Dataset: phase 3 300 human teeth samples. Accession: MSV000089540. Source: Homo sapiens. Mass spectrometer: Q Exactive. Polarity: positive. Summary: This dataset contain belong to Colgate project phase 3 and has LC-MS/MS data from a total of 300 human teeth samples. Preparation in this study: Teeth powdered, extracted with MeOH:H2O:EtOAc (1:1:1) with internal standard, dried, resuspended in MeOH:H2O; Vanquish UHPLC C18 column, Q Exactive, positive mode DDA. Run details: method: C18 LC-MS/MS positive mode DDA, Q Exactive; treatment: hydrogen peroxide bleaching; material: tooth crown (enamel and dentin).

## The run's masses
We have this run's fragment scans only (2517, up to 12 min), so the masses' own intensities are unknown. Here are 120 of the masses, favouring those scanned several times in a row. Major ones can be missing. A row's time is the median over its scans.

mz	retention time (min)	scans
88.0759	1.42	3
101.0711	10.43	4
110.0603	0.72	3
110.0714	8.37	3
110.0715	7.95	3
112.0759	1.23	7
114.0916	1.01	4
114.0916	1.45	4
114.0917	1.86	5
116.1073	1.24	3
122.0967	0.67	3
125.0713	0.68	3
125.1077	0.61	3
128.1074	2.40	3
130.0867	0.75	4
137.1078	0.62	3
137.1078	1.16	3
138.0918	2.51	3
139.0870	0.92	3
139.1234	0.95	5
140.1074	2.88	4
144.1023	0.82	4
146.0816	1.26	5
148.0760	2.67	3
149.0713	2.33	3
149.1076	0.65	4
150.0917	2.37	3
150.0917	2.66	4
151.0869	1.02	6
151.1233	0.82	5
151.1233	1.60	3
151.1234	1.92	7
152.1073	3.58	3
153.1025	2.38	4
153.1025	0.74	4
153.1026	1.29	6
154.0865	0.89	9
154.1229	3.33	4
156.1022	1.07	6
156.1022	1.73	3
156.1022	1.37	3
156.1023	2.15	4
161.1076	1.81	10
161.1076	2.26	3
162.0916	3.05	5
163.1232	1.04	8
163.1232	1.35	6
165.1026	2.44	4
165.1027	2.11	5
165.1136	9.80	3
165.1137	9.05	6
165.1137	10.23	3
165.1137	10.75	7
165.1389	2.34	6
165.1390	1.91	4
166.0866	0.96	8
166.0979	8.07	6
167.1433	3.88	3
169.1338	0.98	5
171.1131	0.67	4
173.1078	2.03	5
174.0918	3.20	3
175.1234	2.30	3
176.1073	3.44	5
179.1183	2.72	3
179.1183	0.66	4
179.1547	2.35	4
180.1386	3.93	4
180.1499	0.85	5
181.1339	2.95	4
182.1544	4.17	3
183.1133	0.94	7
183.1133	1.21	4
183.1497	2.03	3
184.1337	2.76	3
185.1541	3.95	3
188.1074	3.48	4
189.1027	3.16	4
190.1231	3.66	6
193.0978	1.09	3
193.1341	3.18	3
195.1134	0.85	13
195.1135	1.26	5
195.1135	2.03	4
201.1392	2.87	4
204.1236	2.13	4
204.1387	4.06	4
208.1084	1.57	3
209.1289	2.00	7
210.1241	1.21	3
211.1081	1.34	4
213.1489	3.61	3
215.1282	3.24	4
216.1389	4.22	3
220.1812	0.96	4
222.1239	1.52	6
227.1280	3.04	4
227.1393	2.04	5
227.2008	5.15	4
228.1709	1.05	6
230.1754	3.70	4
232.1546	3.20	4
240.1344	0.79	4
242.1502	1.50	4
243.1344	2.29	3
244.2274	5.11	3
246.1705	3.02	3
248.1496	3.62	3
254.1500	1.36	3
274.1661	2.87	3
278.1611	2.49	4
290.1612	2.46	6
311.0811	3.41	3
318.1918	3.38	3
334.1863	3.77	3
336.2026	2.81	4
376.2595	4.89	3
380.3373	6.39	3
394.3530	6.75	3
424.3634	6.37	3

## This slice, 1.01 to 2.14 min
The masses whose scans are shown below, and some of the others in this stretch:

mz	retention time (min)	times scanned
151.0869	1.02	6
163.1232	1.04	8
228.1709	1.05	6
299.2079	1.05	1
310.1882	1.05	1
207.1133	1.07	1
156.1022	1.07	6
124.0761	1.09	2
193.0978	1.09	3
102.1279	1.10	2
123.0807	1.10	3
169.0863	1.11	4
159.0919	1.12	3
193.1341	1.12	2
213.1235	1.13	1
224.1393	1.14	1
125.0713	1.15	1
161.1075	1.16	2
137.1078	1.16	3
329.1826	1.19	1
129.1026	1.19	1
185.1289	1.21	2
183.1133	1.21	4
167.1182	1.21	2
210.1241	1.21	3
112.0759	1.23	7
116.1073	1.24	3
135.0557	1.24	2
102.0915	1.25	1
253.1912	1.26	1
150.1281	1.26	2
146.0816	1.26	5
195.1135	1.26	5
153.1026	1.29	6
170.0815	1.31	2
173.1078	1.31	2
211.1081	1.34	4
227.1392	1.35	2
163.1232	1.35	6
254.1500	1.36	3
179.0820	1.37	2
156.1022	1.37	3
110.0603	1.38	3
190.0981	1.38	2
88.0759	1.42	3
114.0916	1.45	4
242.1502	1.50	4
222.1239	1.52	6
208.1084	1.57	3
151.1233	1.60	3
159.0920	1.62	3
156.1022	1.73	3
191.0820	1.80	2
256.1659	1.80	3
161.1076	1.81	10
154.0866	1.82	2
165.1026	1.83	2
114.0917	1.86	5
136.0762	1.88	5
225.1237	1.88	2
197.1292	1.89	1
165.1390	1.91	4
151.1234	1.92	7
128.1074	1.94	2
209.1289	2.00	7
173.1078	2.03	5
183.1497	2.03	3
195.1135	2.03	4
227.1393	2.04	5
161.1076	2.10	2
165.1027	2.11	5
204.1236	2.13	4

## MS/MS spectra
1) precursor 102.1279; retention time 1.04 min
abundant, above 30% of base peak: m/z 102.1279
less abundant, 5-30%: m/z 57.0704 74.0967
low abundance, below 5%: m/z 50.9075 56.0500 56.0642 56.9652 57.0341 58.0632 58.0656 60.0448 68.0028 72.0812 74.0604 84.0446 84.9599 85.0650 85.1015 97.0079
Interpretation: [M+H]+ of C6H15N; best candidate, uncertain: Triethylamine, CCN(CC)CC. Likely class: Organonitrogen compounds. A better scan would help confirm this.
Peaks: 57.0704 = C4H9+; 58.0656 = C3H8N+; 72.0812 = C4H10N+; 74.0967 = C4H12N+; 85.1015 = C6H13+; 102.1279 = C6H16N+ (precursor)
Ranked candidates for C6H15N [M+H]+: Triethylamine, CCN(CC)CC: 0.64; N,N-dimethylbutylamine, CCCCN(C)C: 0.03; not listed: 0.33

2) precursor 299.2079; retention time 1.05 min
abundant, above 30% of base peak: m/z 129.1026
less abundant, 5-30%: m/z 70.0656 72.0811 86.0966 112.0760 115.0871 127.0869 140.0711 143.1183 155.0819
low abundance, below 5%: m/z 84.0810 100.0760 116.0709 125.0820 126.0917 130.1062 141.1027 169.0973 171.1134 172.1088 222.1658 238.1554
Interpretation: C14H27N4O3+; most likely C14H26N4O3 as [M+H]+. No structure assigned.
Peaks: 70.0656 = C4H8N+; 72.0811 = C4H10N+; 84.0810 = C5H10N+; 86.0966 = C5H12N+; 112.0760 = C6H10NO+; 115.0871 = C5H11N2O+; 116.0709 = C5H10NO2+; 127.0869 = C6H11N2O+; 129.1026 = C6H13N2O+; 140.0711 = C7H10NO2+; 143.1183 = C7H15N2O+; 155.0819 = C7H11N2O2+; 238.1554 = C12H20N3O2+

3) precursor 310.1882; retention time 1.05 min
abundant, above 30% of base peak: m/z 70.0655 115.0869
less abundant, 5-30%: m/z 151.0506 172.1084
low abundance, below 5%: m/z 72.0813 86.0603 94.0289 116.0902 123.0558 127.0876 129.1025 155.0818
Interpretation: Fragments with one fitting formula: 172.1084 C7H14N3O2+, 115.0869 C5H11N2O+, 70.0655 C4H8N+. Formula candidates: C14H24N5O3+ 0.13. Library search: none.

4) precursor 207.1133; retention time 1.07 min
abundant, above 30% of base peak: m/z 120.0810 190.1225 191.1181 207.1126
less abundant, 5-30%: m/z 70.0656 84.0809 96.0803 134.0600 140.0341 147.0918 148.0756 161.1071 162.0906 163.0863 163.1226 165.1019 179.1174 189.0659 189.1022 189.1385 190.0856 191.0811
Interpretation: The ion is C11H15N2O2+.
Peaks: 70.0656 = C4H8N+; 84.0809 = C5H10N+; 96.0803 = C6H10N+; 120.0810 = C8H10N+; 134.0600 = C8H8NO+; 147.0918 = C9H11N2+; 148.0756 = C9H10NO+; 161.1071 = C10H13N2+; 163.0863 = C9H11N2O+; 163.1226 = C10H15N2+; 165.1019 = C9H13N2O+; 189.1022 = C11H13N2O+; 191.0811 = C10H11N2O2+; 207.1126 = C11H15N2O2+ (precursor)

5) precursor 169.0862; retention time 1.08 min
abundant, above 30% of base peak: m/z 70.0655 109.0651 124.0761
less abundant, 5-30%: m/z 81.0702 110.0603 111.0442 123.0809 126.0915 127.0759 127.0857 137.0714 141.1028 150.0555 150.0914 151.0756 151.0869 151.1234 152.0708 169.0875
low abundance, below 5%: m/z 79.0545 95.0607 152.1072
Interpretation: Neutral losses: C2H2O to 127.0759, CH2O2 to 123.0809, C2H4O2 to 109.0651. Fragments with one fitting formula: 137.0714 C7H9N2O+, 127.0759 C7H11O2+, 124.0761 C7H10NO+, 123.0809 C8H11O+, 111.0442 C6H7O2+, 110.0603 C6H8NO+, 109.0651 C7H9O+, 81.0702 C6H9+. Formula: undetermined. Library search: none.

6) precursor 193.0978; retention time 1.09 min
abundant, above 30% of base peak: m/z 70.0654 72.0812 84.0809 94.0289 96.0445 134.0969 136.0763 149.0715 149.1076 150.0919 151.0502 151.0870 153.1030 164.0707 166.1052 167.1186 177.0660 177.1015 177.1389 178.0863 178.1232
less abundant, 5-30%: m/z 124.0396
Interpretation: Tentative composition C10H13N2O2+. A better scan would help confirm this.
Peaks: 70.0654 = C4H8N+; 72.0812 = C4H10N+; 84.0809 = C5H10N+; 94.0289 = C5H4NO+; 96.0445 = C5H6NO+; 124.0396 = C6H6NO2+; 134.0969 = C9H12N+; 136.0763 = C8H10NO+; 149.0715 = C8H9N2O+; 149.1076 = C9H13N2+; 150.0919 = C9H12NO+; 151.0502 = C7H7N2O2+; 151.0870 = C8H11N2O+; 164.0707 = C9H10NO2+; 177.0660 = C9H9N2O2+
Ranked candidates: O=C1C2CCCN2C(=O)C2=CCCN12 as [M+H]+ (in silico): 0.09; Pelopurin A, O=C1C2CCCN2C(=O)C2(O)CCCN12 as [M+H-H2O]+: 0.03; not listed: 0.88

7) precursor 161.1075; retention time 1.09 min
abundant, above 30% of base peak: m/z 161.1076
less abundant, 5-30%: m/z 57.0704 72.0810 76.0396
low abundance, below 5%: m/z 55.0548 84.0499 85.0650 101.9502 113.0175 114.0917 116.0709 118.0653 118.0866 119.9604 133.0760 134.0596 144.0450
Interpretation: C10H13N2+; most likely C10H12N2 as [M+H]+. No structure assigned.

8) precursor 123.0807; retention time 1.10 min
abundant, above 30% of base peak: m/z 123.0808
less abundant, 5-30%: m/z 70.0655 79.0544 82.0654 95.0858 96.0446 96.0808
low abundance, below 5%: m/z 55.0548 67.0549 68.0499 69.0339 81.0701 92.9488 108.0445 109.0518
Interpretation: Neutral losses: CO to 95.0858, C2H2O to 81.0701. Fragments with one fitting formula: 95.0858 C7H11+, 82.0654 C5H8N+, 81.0701 C6H9+, 79.0544 C6H7+, 69.0339 C4H5O+, 68.0499 C4H6N+, 67.0549 C5H7+, 55.0548 C4H7+. Formula: undetermined. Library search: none.

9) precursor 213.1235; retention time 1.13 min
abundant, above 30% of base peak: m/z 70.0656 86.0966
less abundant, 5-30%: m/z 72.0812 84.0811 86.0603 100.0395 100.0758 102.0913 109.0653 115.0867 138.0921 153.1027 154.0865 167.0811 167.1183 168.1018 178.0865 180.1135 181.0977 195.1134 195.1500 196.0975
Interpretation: C10H17N2O3+; most likely C10H16N2O3 as [M+H]+. No structure assigned.
Peaks: 70.0656 = C4H8N+; 72.0812 = C4H10N+; 84.0811 = C5H10N+; 86.0603 = C4H8NO+; 86.0966 = C5H12N+; 100.0395 = C4H6NO2+; 100.0758 = C5H10NO+; 102.0913 = C5H12NO+; 109.0653 = C7H9O+; 115.0867 = C5H11N2O+; 138.0921 = C8H12NO+; 153.1027 = C8H13N2O+; 154.0865 = C8H12NO2+; 167.0811 = C8H11N2O2+; 167.1183 = C9H15N2O+; 168.1018 = C9H14NO2+; 178.0865 = C10H12NO2+; 181.0977 = C9H13N2O2+; 195.1134 = C10H15N2O2+; 196.0975 = C10H14NO3+

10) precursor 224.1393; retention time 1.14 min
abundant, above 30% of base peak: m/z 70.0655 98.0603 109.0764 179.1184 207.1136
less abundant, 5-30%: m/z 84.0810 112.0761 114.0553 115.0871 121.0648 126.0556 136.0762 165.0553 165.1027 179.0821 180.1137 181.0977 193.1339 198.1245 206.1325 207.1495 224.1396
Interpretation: The ion is C11H18N3O2+.
Peaks: 70.0655 = C4H8N+; 84.0810 = C5H10N+; 98.0603 = C5H8NO+; 109.0764 = C6H9N2+; 112.0761 = C6H10NO+; 114.0553 = C5H8NO2+; 115.0871 = C5H11N2O+; 121.0648 = C8H9O+; 126.0556 = C6H8NO2+; 136.0762 = C8H10NO+; 165.1027 = C9H13N2O+; 179.0821 = C9H11N2O2+; 179.1184 = C10H15N2O+; 180.1137 = C9H14N3O+; 181.0977 = C9H13N2O2+; 198.1245 = C9H16N3O2+; 207.1136 = C11H15N2O2+; 224.1396 = C11H18N3O2+ (precursor)

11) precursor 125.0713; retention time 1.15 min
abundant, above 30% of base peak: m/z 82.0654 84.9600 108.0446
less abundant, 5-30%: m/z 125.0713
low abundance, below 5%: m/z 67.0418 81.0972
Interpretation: C6H9N2O+; most likely C6H8N2O as [M+H]+. No structure assigned.
Peaks: 82.0654 = C5H8N+; 108.0446 = C6H6NO+; 125.0713 = C6H9N2O+ (precursor)
Ranked candidates for C6H8N2O [M+H]+: 1-methylpyrrole-2-carboxamide, Cn1cccc1C(N)=O: 0.05; 4-methyl-1H-pyrrole-3-carboxamide, Cc1c[nH]cc1C(N)=O: 0.05; not listed: 0.90

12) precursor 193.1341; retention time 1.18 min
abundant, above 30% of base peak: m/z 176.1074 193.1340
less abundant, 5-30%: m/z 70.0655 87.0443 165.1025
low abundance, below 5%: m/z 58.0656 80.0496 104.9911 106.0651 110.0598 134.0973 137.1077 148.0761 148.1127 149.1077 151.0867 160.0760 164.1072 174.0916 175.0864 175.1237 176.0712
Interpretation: The ion is C11H17N2O+.
Peaks: 70.0655 = C4H8N+; 80.0496 = C5H6N+; 106.0651 = C7H8N+; 134.0973 = C9H12N+; 137.1077 = C8H13N2+; 148.0761 = C9H10NO+; 148.1127 = C10H14N+; 149.1077 = C9H13N2+; 151.0867 = C8H11N2O+; 164.1072 = C10H14NO+; 165.1025 = C9H13N2O+; 175.1237 = C11H15N2+; 176.1074 = C11H14NO+; 193.1340 = C11H17N2O+ (precursor)

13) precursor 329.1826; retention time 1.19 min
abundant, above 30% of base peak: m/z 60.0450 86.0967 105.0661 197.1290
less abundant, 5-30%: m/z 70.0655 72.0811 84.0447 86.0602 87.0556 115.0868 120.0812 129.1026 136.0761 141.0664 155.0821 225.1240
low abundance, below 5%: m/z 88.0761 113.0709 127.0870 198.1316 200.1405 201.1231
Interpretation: C14H25N4O5+; most likely C14H24N4O5 as [M+H]+. No structure assigned.
Peaks: 60.0450 = C2H6NO+; 70.0655 = C4H8N+; 72.0811 = C4H10N+; 84.0447 = C4H6NO+; 86.0602 = C4H8NO+; 86.0967 = C5H12N+; 87.0556 = C3H7N2O+; 88.0761 = C4H10NO+; 105.0661 = C3H9N2O2+; 113.0709 = C5H9N2O+; 115.0868 = C5H11N2O+; 120.0812 = C8H10N+; 127.0870 = C6H11N2O+; 129.1026 = C6H13N2O+; 136.0761 = C8H10NO+; 141.0664 = C6H9N2O2+; 155.0821 = C7H11N2O2+; 197.1290 = C10H17N2O2+; 200.1405 = C9H18N3O2+; 201.1231 = C9H17N2O3+; 225.1240 = C11H17N2O3+
Ranked candidates for C14H24N4O5 [M+H]+: CC(C)CC(NC(=O)C1CCC(=O)N1)C(=O)NC(CO)C(N)=O (in silico): 0.10; not listed: 0.90

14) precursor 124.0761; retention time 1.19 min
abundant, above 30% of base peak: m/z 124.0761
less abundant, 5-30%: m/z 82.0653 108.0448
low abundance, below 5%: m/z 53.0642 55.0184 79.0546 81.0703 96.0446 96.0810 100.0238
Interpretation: The ion is C7H10NO+.
Peaks: 55.0184 = C3H3O+; 79.0546 = C6H7+; 81.0703 = C6H9+; 82.0653 = C5H8N+; 96.0446 = C5H6NO+; 96.0810 = C6H10N+; 108.0448 = C6H6NO+; 124.0761 = C7H10NO+ (precursor)

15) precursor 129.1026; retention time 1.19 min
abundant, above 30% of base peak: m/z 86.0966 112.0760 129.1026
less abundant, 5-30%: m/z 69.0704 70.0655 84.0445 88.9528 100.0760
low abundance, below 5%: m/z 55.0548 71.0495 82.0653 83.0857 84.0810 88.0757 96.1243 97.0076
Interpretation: The ion is C6H13N2O+.
Peaks: 55.0548 = C4H7+; 69.0704 = C5H9+; 70.0655 = C4H8N+; 71.0495 = C4H7O+; 82.0653 = C5H8N+; 84.0445 = C4H6NO+; 84.0810 = C5H10N+; 86.0966 = C5H12N+; 100.0760 = C5H10NO+; 112.0760 = C6H10NO+; 129.1026 = C6H13N2O+ (precursor)

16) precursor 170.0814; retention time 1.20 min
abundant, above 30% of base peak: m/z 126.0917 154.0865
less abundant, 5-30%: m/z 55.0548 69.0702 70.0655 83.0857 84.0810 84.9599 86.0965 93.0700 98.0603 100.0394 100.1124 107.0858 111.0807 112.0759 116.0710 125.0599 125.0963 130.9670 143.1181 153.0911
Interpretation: The ion is C8H12NO3+.
Peaks: 55.0548 = C4H7+; 69.0702 = C5H9+; 70.0655 = C4H8N+; 83.0857 = C6H11+; 84.0810 = C5H10N+; 86.0965 = C5H12N+; 93.0700 = C7H9+; 98.0603 = C5H8NO+; 100.0394 = C4H6NO2+; 111.0807 = C7H11O+; 112.0759 = C6H10NO+; 116.0710 = C5H10NO2+; 125.0599 = C7H9O2+; 126.0917 = C7H12NO+

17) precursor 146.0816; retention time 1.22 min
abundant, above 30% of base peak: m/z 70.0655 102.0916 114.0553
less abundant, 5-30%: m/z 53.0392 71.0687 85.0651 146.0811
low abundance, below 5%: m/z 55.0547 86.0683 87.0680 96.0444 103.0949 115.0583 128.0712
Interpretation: The ion is C6H12NO3+.
Peaks: 53.0392 = C4H5+; 70.0655 = C4H8N+; 85.0651 = C5H9O+; 96.0444 = C5H6NO+; 102.0916 = C5H12NO+; 114.0553 = C5H8NO2+; 146.0811 = C6H12NO3+ (precursor)

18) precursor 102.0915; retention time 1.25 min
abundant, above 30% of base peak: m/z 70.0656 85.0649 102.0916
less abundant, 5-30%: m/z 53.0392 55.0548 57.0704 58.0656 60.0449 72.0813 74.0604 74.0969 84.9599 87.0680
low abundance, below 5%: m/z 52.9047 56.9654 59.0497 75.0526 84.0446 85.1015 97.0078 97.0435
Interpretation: The ion is C5H12NO+.
Peaks: 53.0392 = C4H5+; 55.0548 = C4H7+; 57.0704 = C4H9+; 58.0656 = C3H8N+; 59.0497 = C3H7O+; 60.0449 = C2H6NO+; 70.0656 = C4H8N+; 72.0813 = C4H10N+; 74.0604 = C3H8NO+; 74.0969 = C4H12N+; 85.0649 = C5H9O+; 102.0916 = C5H12NO+ (precursor)

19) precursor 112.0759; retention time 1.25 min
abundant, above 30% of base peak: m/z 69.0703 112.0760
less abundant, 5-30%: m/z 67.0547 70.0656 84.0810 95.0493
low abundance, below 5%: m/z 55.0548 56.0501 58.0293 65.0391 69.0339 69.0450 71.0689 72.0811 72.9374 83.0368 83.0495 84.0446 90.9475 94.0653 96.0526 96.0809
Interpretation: The ion is C6H10NO+.
Peaks: 67.0547 = C5H7+; 69.0339 = C4H5O+; 69.0703 = C5H9+; 70.0656 = C4H8N+; 83.0495 = C5H7O+; 84.0446 = C4H6NO+; 84.0810 = C5H10N+; 94.0653 = C6H8N+; 95.0493 = C6H7O+; 112.0760 = C6H10NO+ (precursor)

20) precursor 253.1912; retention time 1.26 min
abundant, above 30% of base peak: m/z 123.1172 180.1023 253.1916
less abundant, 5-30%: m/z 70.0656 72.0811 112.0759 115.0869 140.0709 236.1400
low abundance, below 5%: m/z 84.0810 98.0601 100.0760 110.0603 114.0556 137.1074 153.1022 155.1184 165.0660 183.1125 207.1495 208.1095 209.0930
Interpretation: The ion is C14H25N2O2+.
Peaks: 70.0656 = C4H8N+; 72.0811 = C4H10N+; 84.0810 = C5H10N+; 98.0601 = C5H8NO+; 100.0760 = C5H10NO+; 110.0603 = C6H8NO+; 112.0759 = C6H10NO+; 114.0556 = C5H8NO2+; 115.0869 = C5H11N2O+; 123.1172 = C9H15+; 137.1074 = C8H13N2+; 140.0709 = C7H10NO2+; 153.1022 = C8H13N2O+; 155.1184 = C8H15N2O+; 180.1023 = C10H14NO2+; 183.1125 = C9H15N2O2+; 207.1495 = C12H19N2O+; 253.1916 = C14H25N2O2+ (precursor)

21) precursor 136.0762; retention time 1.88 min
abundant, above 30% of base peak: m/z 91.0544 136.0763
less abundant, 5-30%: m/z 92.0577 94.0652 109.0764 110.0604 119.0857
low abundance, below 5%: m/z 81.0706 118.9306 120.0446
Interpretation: The ion is C8H10NO+.
Peaks: 91.0544 = C7H7+; 94.0652 = C6H8N+; 110.0604 = C6H8NO+; 136.0763 = C8H10NO+ (precursor)

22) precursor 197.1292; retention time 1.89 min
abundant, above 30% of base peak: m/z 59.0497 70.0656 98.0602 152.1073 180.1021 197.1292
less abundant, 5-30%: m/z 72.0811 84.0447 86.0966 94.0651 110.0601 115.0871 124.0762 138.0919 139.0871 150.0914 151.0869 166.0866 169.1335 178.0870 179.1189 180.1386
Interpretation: Tentative composition C10H17N2O2+.
Peaks: 59.0497 = C3H7O+; 70.0656 = C4H8N+; 72.0811 = C4H10N+; 84.0447 = C4H6NO+; 86.0966 = C5H12N+; 94.0651 = C6H8N+; 98.0602 = C5H8NO+; 110.0601 = C6H8NO+; 115.0871 = C5H11N2O+; 124.0762 = C7H10NO+; 138.0919 = C8H12NO+; 139.0871 = C7H11N2O+; 150.0914 = C9H12NO+; 151.0869 = C8H11N2O+; 152.1073 = C9H14NO+; 166.0866 = C9H12NO2+; 169.1335 = C9H17N2O+; 179.1189 = C10H15N2O+; 180.1021 = C10H14NO2+; 197.1292 = C10H17N2O2+ (precursor)

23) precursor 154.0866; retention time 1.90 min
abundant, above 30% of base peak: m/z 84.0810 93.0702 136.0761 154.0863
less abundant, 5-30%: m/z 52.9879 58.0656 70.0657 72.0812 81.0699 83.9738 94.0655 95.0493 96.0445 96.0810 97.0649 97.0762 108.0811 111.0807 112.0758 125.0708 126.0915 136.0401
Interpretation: The ion is C8H12NO2+.
Peaks: 58.0656 = C3H8N+; 70.0657 = C4H8N+; 72.0812 = C4H10N+; 81.0699 = C6H9+; 84.0810 = C5H10N+; 93.0702 = C7H9+; 94.0655 = C6H8N+; 95.0493 = C6H7O+; 96.0445 = C5H6NO+; 96.0810 = C6H10N+; 97.0649 = C6H9O+; 108.0811 = C7H10N+; 111.0807 = C7H11O+; 112.0758 = C6H10NO+; 126.0915 = C7H12NO+; 136.0761 = C8H10NO+; 154.0863 = C8H12NO2+ (precursor)

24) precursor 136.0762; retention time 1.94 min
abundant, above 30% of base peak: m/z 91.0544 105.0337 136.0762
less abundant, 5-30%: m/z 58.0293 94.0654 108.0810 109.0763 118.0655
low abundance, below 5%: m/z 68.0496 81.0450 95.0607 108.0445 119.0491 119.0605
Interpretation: The ion is C8H10NO+.
Peaks: 58.0293 = C2H4NO+; 68.0496 = C4H6N+; 91.0544 = C7H7+; 94.0654 = C6H8N+; 105.0337 = C7H5O+; 108.0445 = C6H6NO+; 108.0810 = C7H10N+; 118.0655 = C8H8N+; 119.0491 = C8H7O+; 136.0762 = C8H10NO+ (precursor)

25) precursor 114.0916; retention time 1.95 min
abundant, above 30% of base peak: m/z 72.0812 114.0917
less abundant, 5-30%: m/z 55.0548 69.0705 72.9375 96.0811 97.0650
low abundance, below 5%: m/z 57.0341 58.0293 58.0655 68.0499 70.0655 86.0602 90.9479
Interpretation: The ion is C6H12NO+.
Peaks: 55.0548 = C4H7+; 69.0705 = C5H9+; 70.0655 = C4H8N+; 72.0812 = C4H10N+; 86.0602 = C4H8NO+; 96.0811 = C6H10N+; 97.0650 = C6H9O+; 114.0917 = C6H12NO+ (precursor)

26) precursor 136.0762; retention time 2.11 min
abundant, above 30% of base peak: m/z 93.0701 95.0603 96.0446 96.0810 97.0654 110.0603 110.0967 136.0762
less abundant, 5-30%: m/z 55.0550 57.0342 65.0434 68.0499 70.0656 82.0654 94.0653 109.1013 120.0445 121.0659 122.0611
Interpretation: The ion is C8H10NO+.
Peaks: 55.0550 = C4H7+; 57.0342 = C3H5O+; 68.0499 = C4H6N+; 70.0656 = C4H8N+; 82.0654 = C5H8N+; 93.0701 = C7H9+; 94.0653 = C6H8N+; 96.0446 = C5H6NO+; 97.0654 = C6H9O+; 110.0603 = C6H8NO+; 120.0445 = C7H6NO+; 122.0611 = C7H8NO+; 136.0762 = C8H10NO+ (precursor)

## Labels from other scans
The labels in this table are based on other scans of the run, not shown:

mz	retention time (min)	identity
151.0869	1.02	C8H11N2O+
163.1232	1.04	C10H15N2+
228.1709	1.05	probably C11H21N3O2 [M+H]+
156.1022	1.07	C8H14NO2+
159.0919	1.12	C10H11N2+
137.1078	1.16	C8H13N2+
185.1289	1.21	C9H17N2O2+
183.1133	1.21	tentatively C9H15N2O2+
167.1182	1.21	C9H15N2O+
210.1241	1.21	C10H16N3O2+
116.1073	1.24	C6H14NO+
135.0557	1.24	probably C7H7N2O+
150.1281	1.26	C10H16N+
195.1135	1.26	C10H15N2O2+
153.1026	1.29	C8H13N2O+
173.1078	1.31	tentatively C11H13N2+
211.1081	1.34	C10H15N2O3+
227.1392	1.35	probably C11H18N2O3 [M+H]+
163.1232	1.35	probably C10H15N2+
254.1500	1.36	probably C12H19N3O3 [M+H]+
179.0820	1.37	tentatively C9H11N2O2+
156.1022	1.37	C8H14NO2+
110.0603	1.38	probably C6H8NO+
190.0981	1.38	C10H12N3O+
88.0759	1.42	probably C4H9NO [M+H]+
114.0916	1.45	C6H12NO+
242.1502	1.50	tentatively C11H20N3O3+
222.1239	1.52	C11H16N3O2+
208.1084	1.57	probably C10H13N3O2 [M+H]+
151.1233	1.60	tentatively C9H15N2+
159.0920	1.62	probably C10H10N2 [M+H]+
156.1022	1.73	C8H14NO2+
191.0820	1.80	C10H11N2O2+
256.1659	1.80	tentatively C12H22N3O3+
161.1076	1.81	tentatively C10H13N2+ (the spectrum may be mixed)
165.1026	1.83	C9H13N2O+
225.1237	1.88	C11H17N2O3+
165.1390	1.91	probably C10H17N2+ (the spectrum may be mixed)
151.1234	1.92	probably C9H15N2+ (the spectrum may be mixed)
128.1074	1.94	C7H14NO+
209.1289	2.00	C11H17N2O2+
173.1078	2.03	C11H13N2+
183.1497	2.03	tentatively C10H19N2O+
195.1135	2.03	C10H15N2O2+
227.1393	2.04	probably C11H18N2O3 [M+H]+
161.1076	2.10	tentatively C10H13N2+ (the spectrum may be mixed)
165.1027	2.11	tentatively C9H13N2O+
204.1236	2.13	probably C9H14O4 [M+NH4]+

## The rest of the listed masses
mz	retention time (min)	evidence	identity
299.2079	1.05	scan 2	probably C14H26N4O3 [M+H]+
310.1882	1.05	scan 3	unlabelled
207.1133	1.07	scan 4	C11H15N2O2+
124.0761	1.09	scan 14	C7H10NO+
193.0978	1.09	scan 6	tentatively C10H13N2O2+
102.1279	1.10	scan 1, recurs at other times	tentatively Triethylamine, C6H15N [M+H]+, usually a lab contaminant (perhaps background, or a peak's tail)
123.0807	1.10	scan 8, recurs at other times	unlabelled (perhaps background, or a peak's tail)
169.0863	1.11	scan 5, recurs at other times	unlabelled (perhaps background, or a peak's tail)
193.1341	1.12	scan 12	C11H17N2O+
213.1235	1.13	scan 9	probably C10H16N2O3 [M+H]+
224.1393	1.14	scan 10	C11H18N3O2+
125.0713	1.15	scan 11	probably C6H8N2O [M+H]+
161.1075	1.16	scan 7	probably C10H12N2 [M+H]+
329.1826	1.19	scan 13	probably C14H24N4O5 [M+H]+
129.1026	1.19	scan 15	C6H13N2O+
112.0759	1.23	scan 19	C6H10NO+
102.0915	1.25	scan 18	C5H12NO+
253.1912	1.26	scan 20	C14H25N2O2+
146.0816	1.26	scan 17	C6H12NO3+
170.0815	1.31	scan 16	C8H12NO3+
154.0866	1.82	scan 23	C8H12NO2+
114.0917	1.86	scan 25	C6H12NO+
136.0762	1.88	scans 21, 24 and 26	C8H10NO+
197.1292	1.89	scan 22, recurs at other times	tentatively C10H17N2O2+ (perhaps background, or a peak's tail)